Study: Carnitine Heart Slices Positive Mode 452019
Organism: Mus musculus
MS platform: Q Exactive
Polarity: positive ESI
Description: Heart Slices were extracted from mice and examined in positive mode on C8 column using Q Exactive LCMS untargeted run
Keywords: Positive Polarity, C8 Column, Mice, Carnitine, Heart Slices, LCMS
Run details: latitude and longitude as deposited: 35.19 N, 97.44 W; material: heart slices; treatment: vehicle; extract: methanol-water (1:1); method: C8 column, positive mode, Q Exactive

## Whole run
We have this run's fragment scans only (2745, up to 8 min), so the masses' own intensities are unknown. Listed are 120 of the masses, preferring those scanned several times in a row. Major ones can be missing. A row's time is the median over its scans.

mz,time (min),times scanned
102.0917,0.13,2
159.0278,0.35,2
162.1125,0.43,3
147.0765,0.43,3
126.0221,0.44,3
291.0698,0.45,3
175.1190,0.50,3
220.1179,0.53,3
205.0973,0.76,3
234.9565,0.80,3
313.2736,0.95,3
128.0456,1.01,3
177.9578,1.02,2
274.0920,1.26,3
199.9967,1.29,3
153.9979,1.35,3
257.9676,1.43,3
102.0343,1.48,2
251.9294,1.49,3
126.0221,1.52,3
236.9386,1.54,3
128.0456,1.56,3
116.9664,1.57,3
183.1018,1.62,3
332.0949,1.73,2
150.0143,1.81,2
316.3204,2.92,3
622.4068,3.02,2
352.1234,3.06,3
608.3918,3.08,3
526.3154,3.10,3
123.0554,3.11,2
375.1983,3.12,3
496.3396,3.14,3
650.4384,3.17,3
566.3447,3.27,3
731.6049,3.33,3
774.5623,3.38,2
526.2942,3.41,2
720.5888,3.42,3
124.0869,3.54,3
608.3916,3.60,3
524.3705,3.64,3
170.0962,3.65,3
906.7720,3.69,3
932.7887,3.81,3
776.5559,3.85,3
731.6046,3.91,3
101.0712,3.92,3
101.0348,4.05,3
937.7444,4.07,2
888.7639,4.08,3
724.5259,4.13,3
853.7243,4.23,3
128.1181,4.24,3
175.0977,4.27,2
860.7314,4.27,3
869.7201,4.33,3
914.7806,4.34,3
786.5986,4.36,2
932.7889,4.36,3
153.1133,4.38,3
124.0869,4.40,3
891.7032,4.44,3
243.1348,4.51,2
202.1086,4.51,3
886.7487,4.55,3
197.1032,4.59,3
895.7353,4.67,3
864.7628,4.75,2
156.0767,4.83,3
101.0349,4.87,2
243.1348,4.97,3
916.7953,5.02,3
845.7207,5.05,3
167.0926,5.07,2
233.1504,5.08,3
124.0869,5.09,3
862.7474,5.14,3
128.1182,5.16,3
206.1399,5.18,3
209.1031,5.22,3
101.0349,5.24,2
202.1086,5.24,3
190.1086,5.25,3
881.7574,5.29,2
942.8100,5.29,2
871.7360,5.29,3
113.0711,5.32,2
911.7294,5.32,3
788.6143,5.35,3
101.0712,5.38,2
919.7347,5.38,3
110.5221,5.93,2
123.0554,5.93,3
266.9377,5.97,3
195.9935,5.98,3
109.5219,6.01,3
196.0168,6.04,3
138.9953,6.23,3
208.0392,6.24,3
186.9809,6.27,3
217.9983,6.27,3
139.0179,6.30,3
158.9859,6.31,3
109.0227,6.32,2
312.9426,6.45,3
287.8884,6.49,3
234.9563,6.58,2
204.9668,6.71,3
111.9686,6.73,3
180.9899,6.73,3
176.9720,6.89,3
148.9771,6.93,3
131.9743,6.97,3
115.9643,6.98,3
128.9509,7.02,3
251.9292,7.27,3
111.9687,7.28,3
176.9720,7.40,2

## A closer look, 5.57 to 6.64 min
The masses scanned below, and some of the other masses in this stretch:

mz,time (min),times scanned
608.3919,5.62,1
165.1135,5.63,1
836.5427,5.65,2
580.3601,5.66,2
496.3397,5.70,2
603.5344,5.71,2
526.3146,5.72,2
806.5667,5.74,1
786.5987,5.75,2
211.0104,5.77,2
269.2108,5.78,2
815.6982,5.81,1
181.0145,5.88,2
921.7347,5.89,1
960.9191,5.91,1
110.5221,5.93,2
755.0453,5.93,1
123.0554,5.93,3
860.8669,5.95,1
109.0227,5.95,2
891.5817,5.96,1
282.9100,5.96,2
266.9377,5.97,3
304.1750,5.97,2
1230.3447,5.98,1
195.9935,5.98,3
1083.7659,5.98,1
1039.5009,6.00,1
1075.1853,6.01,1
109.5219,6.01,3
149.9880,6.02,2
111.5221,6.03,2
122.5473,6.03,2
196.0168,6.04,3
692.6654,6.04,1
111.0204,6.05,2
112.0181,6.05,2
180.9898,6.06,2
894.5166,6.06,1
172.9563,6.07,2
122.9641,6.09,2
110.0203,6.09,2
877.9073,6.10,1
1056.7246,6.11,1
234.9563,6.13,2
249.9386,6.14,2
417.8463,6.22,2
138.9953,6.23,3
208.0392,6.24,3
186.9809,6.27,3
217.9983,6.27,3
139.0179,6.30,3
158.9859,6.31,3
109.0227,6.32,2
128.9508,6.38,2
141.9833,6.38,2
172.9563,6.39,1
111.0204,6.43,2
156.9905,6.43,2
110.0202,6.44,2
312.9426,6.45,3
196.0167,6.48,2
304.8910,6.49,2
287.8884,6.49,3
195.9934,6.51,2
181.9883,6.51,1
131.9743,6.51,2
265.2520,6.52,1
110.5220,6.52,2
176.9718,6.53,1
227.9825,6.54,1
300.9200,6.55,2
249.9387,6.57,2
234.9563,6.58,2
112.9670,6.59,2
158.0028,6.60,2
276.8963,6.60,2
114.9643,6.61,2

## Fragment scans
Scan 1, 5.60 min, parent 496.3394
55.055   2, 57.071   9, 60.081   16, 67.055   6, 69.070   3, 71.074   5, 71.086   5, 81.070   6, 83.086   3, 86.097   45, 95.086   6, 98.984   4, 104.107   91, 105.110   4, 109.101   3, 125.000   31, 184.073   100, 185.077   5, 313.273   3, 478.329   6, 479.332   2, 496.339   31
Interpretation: Lipid: LPC 16:0 (C24H50NO7P, [M+H]+).
Peak assignments:
- 57.071 C4H9+
- 60.081 C3H10N+
- 67.055 C5H7+
- 71.086 C5H11+
- 81.070 C6H9+
- 86.097 C5H12N+
- 95.086 C7H11+
- 104.107 C5H14NO+
- 125.000 C2H6O4P+
- 184.073 C5H15NO4P+
- 478.329 C24H49NO6P+
- 496.339 C24H51NO7P+ precursor

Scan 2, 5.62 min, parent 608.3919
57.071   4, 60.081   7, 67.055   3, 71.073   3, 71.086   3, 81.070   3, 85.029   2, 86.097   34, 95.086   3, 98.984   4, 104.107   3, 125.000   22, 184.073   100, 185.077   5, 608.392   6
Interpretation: Likely formula C30H58NO9P ([M+H]+, ion C30H59NO9P+). Confidence 0.95. Likely class: Glycerophospholipids.
Peak assignments:
- 60.081 C3H10N+
- 86.097 C5H12N+
- 125.000 C2H6O4P+
- 184.073 C5H15NO4P+
- 608.392 C30H59NO9P+ precursor

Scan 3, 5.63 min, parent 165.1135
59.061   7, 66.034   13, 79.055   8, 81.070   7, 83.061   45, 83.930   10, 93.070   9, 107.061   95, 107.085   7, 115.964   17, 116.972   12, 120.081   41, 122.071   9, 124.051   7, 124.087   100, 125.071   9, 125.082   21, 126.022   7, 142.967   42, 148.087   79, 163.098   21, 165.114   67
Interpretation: The ion is C8H13N4+. Confidence 1.00.
Peak assignments:
- 59.061 C2H7N2+
- 66.034 C4H4N+
- 79.055 C6H7+
- 81.070 C6H9+
- 83.061 C4H7N2+
- 107.061 C6H7N2+
- 122.071 C6H8N3+
- 124.087 C6H10N3+
- 125.082 C5H9N4+
- 148.087 C8H10N3+
- 165.114 C8H13N4+ precursor

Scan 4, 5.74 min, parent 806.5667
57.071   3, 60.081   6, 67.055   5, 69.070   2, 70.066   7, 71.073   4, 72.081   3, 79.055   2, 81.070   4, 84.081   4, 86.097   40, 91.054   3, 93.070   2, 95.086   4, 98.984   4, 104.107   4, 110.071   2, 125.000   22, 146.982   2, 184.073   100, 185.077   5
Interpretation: [M+H]+ of PC 38:6, C46H80NO8P. Confidence 0.95.
Peak assignments:
- 60.081 C3H10N+
- 67.055 C5H7+
- 70.066 C4H8N+
- 81.070 C6H9+
- 84.081 C5H10N+
- 86.097 C5H12N+
- 104.107 C5H14NO+
- 125.000 C2H6O4P+
- 184.073 C5H15NO4P+

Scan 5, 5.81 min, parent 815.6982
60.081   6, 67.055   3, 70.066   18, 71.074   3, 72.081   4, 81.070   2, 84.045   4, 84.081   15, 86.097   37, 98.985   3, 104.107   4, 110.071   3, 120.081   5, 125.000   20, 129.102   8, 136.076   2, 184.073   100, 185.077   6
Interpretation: Lipid: SM 42:1;O2 (C47H95N2O6P, [M+H]+).
Peak assignments:
- 60.081 C3H10N+
- 70.066 C4H8N+
- 84.045 C4H6NO+
- 84.081 C5H10N+
- 86.097 C5H12N+
- 120.081 C8H10N+
- 125.000 C2H6O4P+
- 129.102 C6H13N2O+
- 184.073 C5H15NO4P+

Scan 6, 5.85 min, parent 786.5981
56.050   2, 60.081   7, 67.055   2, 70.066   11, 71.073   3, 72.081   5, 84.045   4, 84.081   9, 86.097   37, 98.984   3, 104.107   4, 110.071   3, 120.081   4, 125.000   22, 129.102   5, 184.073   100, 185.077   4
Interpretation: [M+H]+ of PC 36:2, C44H84NO8P (rule-based lipid annotation).
Peak assignments:
- 60.081 C3H10N+
- 70.066 C4H8N+
- 72.081 C4H10N+
- 84.081 C5H10N+
- 86.097 C5H12N+
- 125.000 C2H6O4P+
- 184.073 C5H15NO4P+

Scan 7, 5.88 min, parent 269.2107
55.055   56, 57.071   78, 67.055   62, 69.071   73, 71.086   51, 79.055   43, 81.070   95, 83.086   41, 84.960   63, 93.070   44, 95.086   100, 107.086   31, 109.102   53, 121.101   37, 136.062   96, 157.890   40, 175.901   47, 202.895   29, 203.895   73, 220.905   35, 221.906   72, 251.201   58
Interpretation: The ion is C16H29O3+. Confidence 0.97.
Peak assignments:
- 55.055 C4H7+
- 57.071 C4H9+
- 67.055 C5H7+
- 69.071 C5H9+
- 71.086 C5H11+
- 79.055 C6H7+
- 81.070 C6H9+
- 83.086 C6H11+
- 93.070 C7H9+
- 95.086 C7H11+
- 107.086 C8H11+
- 109.102 C8H13+
- 121.101 C9H13+
- 251.201 C16H27O2+

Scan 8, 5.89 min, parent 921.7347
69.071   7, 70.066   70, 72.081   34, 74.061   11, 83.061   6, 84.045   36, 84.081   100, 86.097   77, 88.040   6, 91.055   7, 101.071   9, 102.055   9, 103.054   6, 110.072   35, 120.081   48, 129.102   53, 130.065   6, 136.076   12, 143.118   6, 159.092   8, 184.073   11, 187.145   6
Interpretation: Fragments with one fitting formula: 159.092 C10H11N2+, 130.065 C9H8N+, 120.081 C8H10N+, 110.072 C5H8N3+, 103.054 C8H7+, 102.055 C4H8NO2+, 101.071 C4H9N2O+, 91.055 C7H7+, 88.040 C3H6NO2+, 86.097 C5H12N+, 84.081 C5H10N+, 84.045 C4H6NO+, 83.061 C4H7N2+, 74.061 C3H8NO+, 72.081 C4H10N+, 70.066 C4H8N+, 69.071 C5H9+.

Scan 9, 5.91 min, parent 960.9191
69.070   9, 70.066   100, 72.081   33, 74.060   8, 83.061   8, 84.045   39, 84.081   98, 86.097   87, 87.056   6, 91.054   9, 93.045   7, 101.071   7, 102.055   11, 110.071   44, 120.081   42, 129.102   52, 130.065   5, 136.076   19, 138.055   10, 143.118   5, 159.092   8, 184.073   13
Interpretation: Fragments with one fitting formula: 159.092 C10H11N2+, 138.055 C7H8NO2+, 120.081 C8H10N+, 110.071 C5H8N3+, 102.055 C4H8NO2+, 101.071 C4H9N2O+, 93.045 C5H5N2+, 91.054 C7H7+, 87.056 C3H7N2O+, 86.097 C5H12N+, 84.081 C5H10N+, 84.045 C4H6NO+, 83.061 C4H7N2+, 74.060 C3H8NO+, 72.081 C4H10N+, 70.066 C4H8N+, 69.070 C5H9+.

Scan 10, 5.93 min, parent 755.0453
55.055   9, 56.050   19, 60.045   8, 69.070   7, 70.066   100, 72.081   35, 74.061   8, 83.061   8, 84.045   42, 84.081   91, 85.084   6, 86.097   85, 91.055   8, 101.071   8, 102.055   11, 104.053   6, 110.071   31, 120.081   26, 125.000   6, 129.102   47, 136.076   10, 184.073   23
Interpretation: Fragments with one fitting formula: 120.081 C8H10N+, 110.071 C5H8N3+, 102.055 C4H8NO2+, 101.071 C4H9N2O+, 91.055 C7H7+, 86.097 C5H12N+, 84.081 C5H10N+, 84.045 C4H6NO+, 83.061 C4H7N2+, 74.061 C3H8NO+, 72.081 C4H10N+, 70.066 C4H8N+, 69.070 C5H9+, 60.045 C2H6NO+, 56.050 C3H6N+, 55.055 C4H7+.

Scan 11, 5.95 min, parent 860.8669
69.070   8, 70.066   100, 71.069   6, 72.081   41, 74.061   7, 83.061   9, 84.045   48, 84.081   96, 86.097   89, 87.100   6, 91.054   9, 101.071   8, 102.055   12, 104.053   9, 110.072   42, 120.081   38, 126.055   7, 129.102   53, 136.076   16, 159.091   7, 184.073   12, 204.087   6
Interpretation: Fragments with one fitting formula: 126.055 C6H8NO2+, 120.081 C8H10N+, 110.072 C5H8N3+, 102.055 C4H8NO2+, 101.071 C4H9N2O+, 91.054 C7H7+, 86.097 C5H12N+, 84.081 C5H10N+, 84.045 C4H6NO+, 83.061 C4H7N2+, 74.061 C3H8NO+, 72.081 C4H10N+, 70.066 C4H8N+, 69.070 C5H9+.

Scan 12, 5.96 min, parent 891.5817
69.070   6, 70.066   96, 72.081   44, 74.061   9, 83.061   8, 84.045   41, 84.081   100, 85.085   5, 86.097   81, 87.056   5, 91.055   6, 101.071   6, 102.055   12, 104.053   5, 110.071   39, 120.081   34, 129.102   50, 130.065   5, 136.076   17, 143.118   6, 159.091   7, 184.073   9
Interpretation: Fragments with one fitting formula: 120.081 C8H10N+, 110.071 C5H8N3+, 102.055 C4H8NO2+, 101.071 C4H9N2O+, 91.055 C7H7+, 87.056 C3H7N2O+, 86.097 C5H12N+, 84.081 C5H10N+, 84.045 C4H6NO+, 83.061 C4H7N2+, 74.061 C3H8NO+, 72.081 C4H10N+, 70.066 C4H8N+, 69.070 C5H9+.

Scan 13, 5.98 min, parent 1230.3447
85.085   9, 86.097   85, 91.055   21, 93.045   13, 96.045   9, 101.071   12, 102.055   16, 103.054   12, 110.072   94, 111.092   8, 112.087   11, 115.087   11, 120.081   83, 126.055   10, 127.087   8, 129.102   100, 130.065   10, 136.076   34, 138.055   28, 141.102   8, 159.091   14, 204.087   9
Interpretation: Fragments with one fitting formula: 138.055 C7H8NO2+, 136.076 C8H10NO+, 130.065 C9H8N+, 127.087 C6H11N2O+, 126.055 C6H8NO2+, 120.081 C8H10N+, 115.087 C5H11N2O+, 112.087 C5H10N3+, 111.092 C6H11N2+, 110.072 C5H8N3+, 103.054 C8H7+, 102.055 C4H8NO2+, 101.071 C4H9N2O+, 96.045 C5H6NO+, 93.045 C5H5N2+, 91.055 C7H7+, 86.097 C5H12N+.

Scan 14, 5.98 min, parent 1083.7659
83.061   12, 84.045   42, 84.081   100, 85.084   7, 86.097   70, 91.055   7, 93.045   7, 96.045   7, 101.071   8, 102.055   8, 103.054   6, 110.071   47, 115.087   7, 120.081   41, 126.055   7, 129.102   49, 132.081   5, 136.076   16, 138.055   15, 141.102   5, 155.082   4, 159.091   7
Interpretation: Fragments with one fitting formula: 138.055 C7H8NO2+, 126.055 C6H8NO2+, 120.081 C8H10N+, 115.087 C5H11N2O+, 110.071 C5H8N3+, 103.054 C8H7+, 102.055 C4H8NO2+, 101.071 C4H9N2O+, 96.045 C5H6NO+, 93.045 C5H5N2+, 91.055 C7H7+, 86.097 C5H12N+, 84.081 C5H10N+, 84.045 C4H6NO+, 83.061 C4H7N2+.

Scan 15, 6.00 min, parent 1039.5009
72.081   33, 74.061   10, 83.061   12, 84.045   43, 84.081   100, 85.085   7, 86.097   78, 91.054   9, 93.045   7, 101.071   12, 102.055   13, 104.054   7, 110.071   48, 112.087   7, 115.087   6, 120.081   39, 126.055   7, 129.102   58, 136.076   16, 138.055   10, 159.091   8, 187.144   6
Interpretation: Fragments with one fitting formula: 126.055 C6H8NO2+, 120.081 C8H10N+, 115.087 C5H11N2O+, 112.087 C5H10N3+, 110.071 C5H8N3+, 102.055 C4H8NO2+, 101.071 C4H9N2O+, 93.045 C5H5N2+, 91.054 C7H7+, 86.097 C5H12N+, 84.081 C5H10N+, 84.045 C4H6NO+, 83.061 C4H7N2+, 74.061 C3H8NO+, 72.081 C4H10N+.

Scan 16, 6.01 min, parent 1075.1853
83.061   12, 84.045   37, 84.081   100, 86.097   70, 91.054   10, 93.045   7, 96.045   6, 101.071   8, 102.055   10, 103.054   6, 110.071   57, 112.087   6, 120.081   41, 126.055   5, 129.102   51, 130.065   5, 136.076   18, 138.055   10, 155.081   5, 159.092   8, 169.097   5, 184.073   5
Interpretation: Fragments with one fitting formula: 159.092 C10H11N2+, 138.055 C7H8NO2+, 136.076 C8H10NO+, 130.065 C9H8N+, 126.055 C6H8NO2+, 120.081 C8H10N+, 112.087 C5H10N3+, 110.071 C5H8N3+, 103.054 C8H7+, 102.055 C4H8NO2+, 101.071 C4H9N2O+, 96.045 C5H6NO+, 93.045 C5H5N2+, 91.054 C7H7+, 86.097 C5H12N+, 84.081 C5H10N+, 84.045 C4H6NO+, 83.061 C4H7N2+.

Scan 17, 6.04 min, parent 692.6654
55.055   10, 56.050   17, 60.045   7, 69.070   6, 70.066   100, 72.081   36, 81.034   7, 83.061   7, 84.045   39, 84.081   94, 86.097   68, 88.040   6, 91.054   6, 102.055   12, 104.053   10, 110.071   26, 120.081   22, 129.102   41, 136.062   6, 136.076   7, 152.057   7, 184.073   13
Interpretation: Candidate ion formulas, none certain: C43H86N3O3+, score 0.52. If right, neutral C43H85N3O3, [M+H]+. Under C43H86N3O3+: fragment formulas: 136.076 C8H10NO+, 129.102 C6H13N2O+, 120.081 C8H10N+, 110.071 C5H8N3+, 102.055 C4H8NO2+, 91.054 C7H7+, 88.040 C3H6NO2+, 86.097 C5H12N+, 84.081 C5H10N+, 84.045 C4H6NO+, 83.061 C4H7N2+, 81.034 C5H5O+, 72.081 C4H10N+, 70.066 C4H8N+, 69.070 C5H9+, 60.045 C2H6NO+, 56.050 C3H6N+, 55.055 C4H7+.

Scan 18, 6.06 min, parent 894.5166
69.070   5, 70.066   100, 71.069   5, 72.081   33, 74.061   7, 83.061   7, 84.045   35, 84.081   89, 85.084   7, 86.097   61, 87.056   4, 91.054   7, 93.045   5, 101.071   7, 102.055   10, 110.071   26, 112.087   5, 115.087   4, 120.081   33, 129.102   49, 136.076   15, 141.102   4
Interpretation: Fragments with one fitting formula: 120.081 C8H10N+, 110.071 C5H8N3+, 102.055 C4H8NO2+, 101.071 C4H9N2O+, 91.054 C7H7+, 86.097 C5H12N+, 84.081 C5H10N+, 84.045 C4H6NO+, 83.061 C4H7N2+, 74.061 C3H8NO+, 72.081 C4H10N+, 70.066 C4H8N+.

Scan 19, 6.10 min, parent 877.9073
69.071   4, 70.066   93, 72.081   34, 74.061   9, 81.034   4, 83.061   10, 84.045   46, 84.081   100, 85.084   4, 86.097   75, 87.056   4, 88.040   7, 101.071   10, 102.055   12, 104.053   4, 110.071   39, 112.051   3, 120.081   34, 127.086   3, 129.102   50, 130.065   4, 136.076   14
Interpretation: Fragments with one fitting formula: 120.081 C8H10N+, 110.071 C5H8N3+, 102.055 C4H8NO2+, 101.071 C4H9N2O+, 88.040 C3H6NO2+, 86.097 C5H12N+, 84.081 C5H10N+, 84.045 C4H6NO+, 83.061 C4H7N2+, 74.061 C3H8NO+, 72.081 C4H10N+, 70.066 C4H8N+.

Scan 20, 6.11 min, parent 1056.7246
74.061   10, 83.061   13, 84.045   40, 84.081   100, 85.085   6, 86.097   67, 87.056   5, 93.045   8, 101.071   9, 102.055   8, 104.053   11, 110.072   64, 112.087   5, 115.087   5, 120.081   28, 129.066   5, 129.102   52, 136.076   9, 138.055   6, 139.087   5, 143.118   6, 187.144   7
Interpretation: Fragments with one fitting formula: 138.055 C7H8NO2+, 136.076 C8H10NO+, 120.081 C8H10N+, 110.072 C5H8N3+, 102.055 C4H8NO2+, 101.071 C4H9N2O+, 93.045 C5H5N2+, 87.056 C3H7N2O+, 86.097 C5H12N+, 84.081 C5H10N+, 84.045 C4H6NO+, 83.061 C4H7N2+, 74.061 C3H8NO+.

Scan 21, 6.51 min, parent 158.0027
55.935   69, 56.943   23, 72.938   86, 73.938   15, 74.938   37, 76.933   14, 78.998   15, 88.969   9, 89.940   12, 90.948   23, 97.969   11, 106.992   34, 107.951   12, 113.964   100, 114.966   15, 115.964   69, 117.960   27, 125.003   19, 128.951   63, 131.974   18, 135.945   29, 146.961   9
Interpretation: Reads as inorganic or metal-containing ion. Confidence 0.80.

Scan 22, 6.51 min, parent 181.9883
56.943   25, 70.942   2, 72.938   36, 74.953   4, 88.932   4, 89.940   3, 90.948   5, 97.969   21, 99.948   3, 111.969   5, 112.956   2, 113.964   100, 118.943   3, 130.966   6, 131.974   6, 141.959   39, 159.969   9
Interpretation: Reads as inorganic or metal-containing ion. Confidence 0.80.

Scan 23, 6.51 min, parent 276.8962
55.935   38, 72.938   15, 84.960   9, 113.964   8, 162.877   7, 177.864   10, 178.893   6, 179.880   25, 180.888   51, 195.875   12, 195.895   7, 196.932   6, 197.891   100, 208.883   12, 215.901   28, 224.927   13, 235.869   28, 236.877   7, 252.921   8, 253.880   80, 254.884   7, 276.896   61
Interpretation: Reads as inorganic or metal-containing ion. Confidence 0.80.

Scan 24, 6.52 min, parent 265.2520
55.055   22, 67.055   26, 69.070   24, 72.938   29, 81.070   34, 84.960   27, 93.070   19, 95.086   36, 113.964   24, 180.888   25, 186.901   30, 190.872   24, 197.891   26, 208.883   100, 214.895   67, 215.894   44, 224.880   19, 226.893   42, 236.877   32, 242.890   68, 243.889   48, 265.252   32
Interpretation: The ion is C18H33O+. This scan alone may not settle the call. Much of the strong signal is not assigned to this ion.

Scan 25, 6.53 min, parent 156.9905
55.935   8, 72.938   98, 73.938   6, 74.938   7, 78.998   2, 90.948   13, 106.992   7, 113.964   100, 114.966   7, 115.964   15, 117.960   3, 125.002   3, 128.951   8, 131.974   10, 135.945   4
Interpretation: Reads as inorganic or metal-containing ion. Confidence 0.80.

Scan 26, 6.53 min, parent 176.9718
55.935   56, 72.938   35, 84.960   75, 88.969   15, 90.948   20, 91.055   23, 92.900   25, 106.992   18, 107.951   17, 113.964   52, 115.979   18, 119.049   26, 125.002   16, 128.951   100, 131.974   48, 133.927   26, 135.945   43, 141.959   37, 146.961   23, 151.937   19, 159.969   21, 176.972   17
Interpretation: Reads as inorganic or metal-containing ion. Confidence 0.80.

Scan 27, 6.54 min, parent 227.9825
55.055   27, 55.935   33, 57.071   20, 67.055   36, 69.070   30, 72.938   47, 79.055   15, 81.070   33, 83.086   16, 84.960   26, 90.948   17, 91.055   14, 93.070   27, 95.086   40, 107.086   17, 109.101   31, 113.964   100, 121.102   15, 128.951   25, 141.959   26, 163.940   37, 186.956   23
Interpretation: Probably not a sample metabolite as such: iron adduct ion, FeC6H8N2O4+. Confidence 0.82.

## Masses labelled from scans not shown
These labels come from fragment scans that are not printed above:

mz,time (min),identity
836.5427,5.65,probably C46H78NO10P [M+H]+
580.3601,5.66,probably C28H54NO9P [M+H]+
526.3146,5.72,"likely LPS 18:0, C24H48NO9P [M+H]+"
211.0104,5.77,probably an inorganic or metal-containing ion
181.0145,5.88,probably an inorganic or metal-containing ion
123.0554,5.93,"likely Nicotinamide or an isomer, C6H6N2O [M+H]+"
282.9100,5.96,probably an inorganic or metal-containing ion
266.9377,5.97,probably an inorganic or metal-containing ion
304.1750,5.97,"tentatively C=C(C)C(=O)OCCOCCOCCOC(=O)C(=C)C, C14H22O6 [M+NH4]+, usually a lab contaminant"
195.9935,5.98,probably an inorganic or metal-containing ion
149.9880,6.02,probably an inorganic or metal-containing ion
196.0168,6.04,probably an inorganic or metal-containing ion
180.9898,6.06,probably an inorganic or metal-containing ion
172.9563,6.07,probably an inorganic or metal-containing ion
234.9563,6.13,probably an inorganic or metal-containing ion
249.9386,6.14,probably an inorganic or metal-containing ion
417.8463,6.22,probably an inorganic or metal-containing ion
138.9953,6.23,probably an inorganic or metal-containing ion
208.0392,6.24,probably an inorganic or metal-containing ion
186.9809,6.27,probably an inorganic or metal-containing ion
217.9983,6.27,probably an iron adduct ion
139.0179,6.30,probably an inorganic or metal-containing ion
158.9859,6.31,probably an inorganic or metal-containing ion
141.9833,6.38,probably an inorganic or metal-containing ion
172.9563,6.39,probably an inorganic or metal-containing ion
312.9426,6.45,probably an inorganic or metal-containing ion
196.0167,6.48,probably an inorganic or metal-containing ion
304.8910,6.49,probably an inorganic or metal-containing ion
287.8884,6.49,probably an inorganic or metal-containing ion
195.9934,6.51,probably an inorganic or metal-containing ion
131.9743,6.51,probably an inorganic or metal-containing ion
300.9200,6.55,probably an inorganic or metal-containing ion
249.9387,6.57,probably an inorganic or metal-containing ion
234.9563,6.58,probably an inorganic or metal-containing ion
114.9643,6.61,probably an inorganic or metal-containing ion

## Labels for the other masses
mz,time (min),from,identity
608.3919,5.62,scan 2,probably C30H58NO9P [M+H]+
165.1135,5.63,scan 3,C8H13N4+
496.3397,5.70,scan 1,"LPC 16:0, C24H50NO7P [M+H]+"
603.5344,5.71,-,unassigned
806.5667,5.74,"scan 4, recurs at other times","PC 38:6, C46H80NO8P [M+H]+ (perhaps background, or a peak's tail)"
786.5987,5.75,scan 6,"PC 36:2, C44H84NO8P [M+H]+"
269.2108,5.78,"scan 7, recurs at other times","C16H29O3+ (perhaps background, or a peak's tail)"
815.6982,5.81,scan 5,"SM 42:1;O2, C47H95N2O6P [M+H]+"
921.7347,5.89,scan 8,unassigned
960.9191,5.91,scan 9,unassigned
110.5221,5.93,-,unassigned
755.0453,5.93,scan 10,unassigned
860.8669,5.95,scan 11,unassigned
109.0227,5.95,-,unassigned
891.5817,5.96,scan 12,unassigned
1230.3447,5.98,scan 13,unassigned
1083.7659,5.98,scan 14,unassigned
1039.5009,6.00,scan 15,unassigned
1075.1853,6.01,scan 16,unassigned
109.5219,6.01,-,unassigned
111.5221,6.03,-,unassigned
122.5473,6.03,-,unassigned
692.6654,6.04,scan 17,unassigned
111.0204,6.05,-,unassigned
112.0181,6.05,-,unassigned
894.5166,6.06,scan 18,unassigned
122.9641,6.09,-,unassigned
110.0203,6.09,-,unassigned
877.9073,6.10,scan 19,unassigned
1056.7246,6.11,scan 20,unassigned
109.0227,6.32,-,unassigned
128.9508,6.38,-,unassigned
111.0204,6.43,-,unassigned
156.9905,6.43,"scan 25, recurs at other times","probably an inorganic or metal-containing ion (perhaps background, or a peak's tail)"
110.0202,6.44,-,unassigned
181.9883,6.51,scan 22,probably an inorganic or metal-containing ion
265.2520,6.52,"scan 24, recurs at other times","probably C18H33O+ (the spectrum may be mixed) (perhaps background, or a peak's tail)"
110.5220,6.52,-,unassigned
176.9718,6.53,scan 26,probably an inorganic or metal-containing ion
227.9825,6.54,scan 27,probably an iron adduct ion
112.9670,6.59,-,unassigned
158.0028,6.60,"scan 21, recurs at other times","probably an inorganic or metal-containing ion (perhaps background, or a peak's tail)"
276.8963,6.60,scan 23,probably an inorganic or metal-containing ion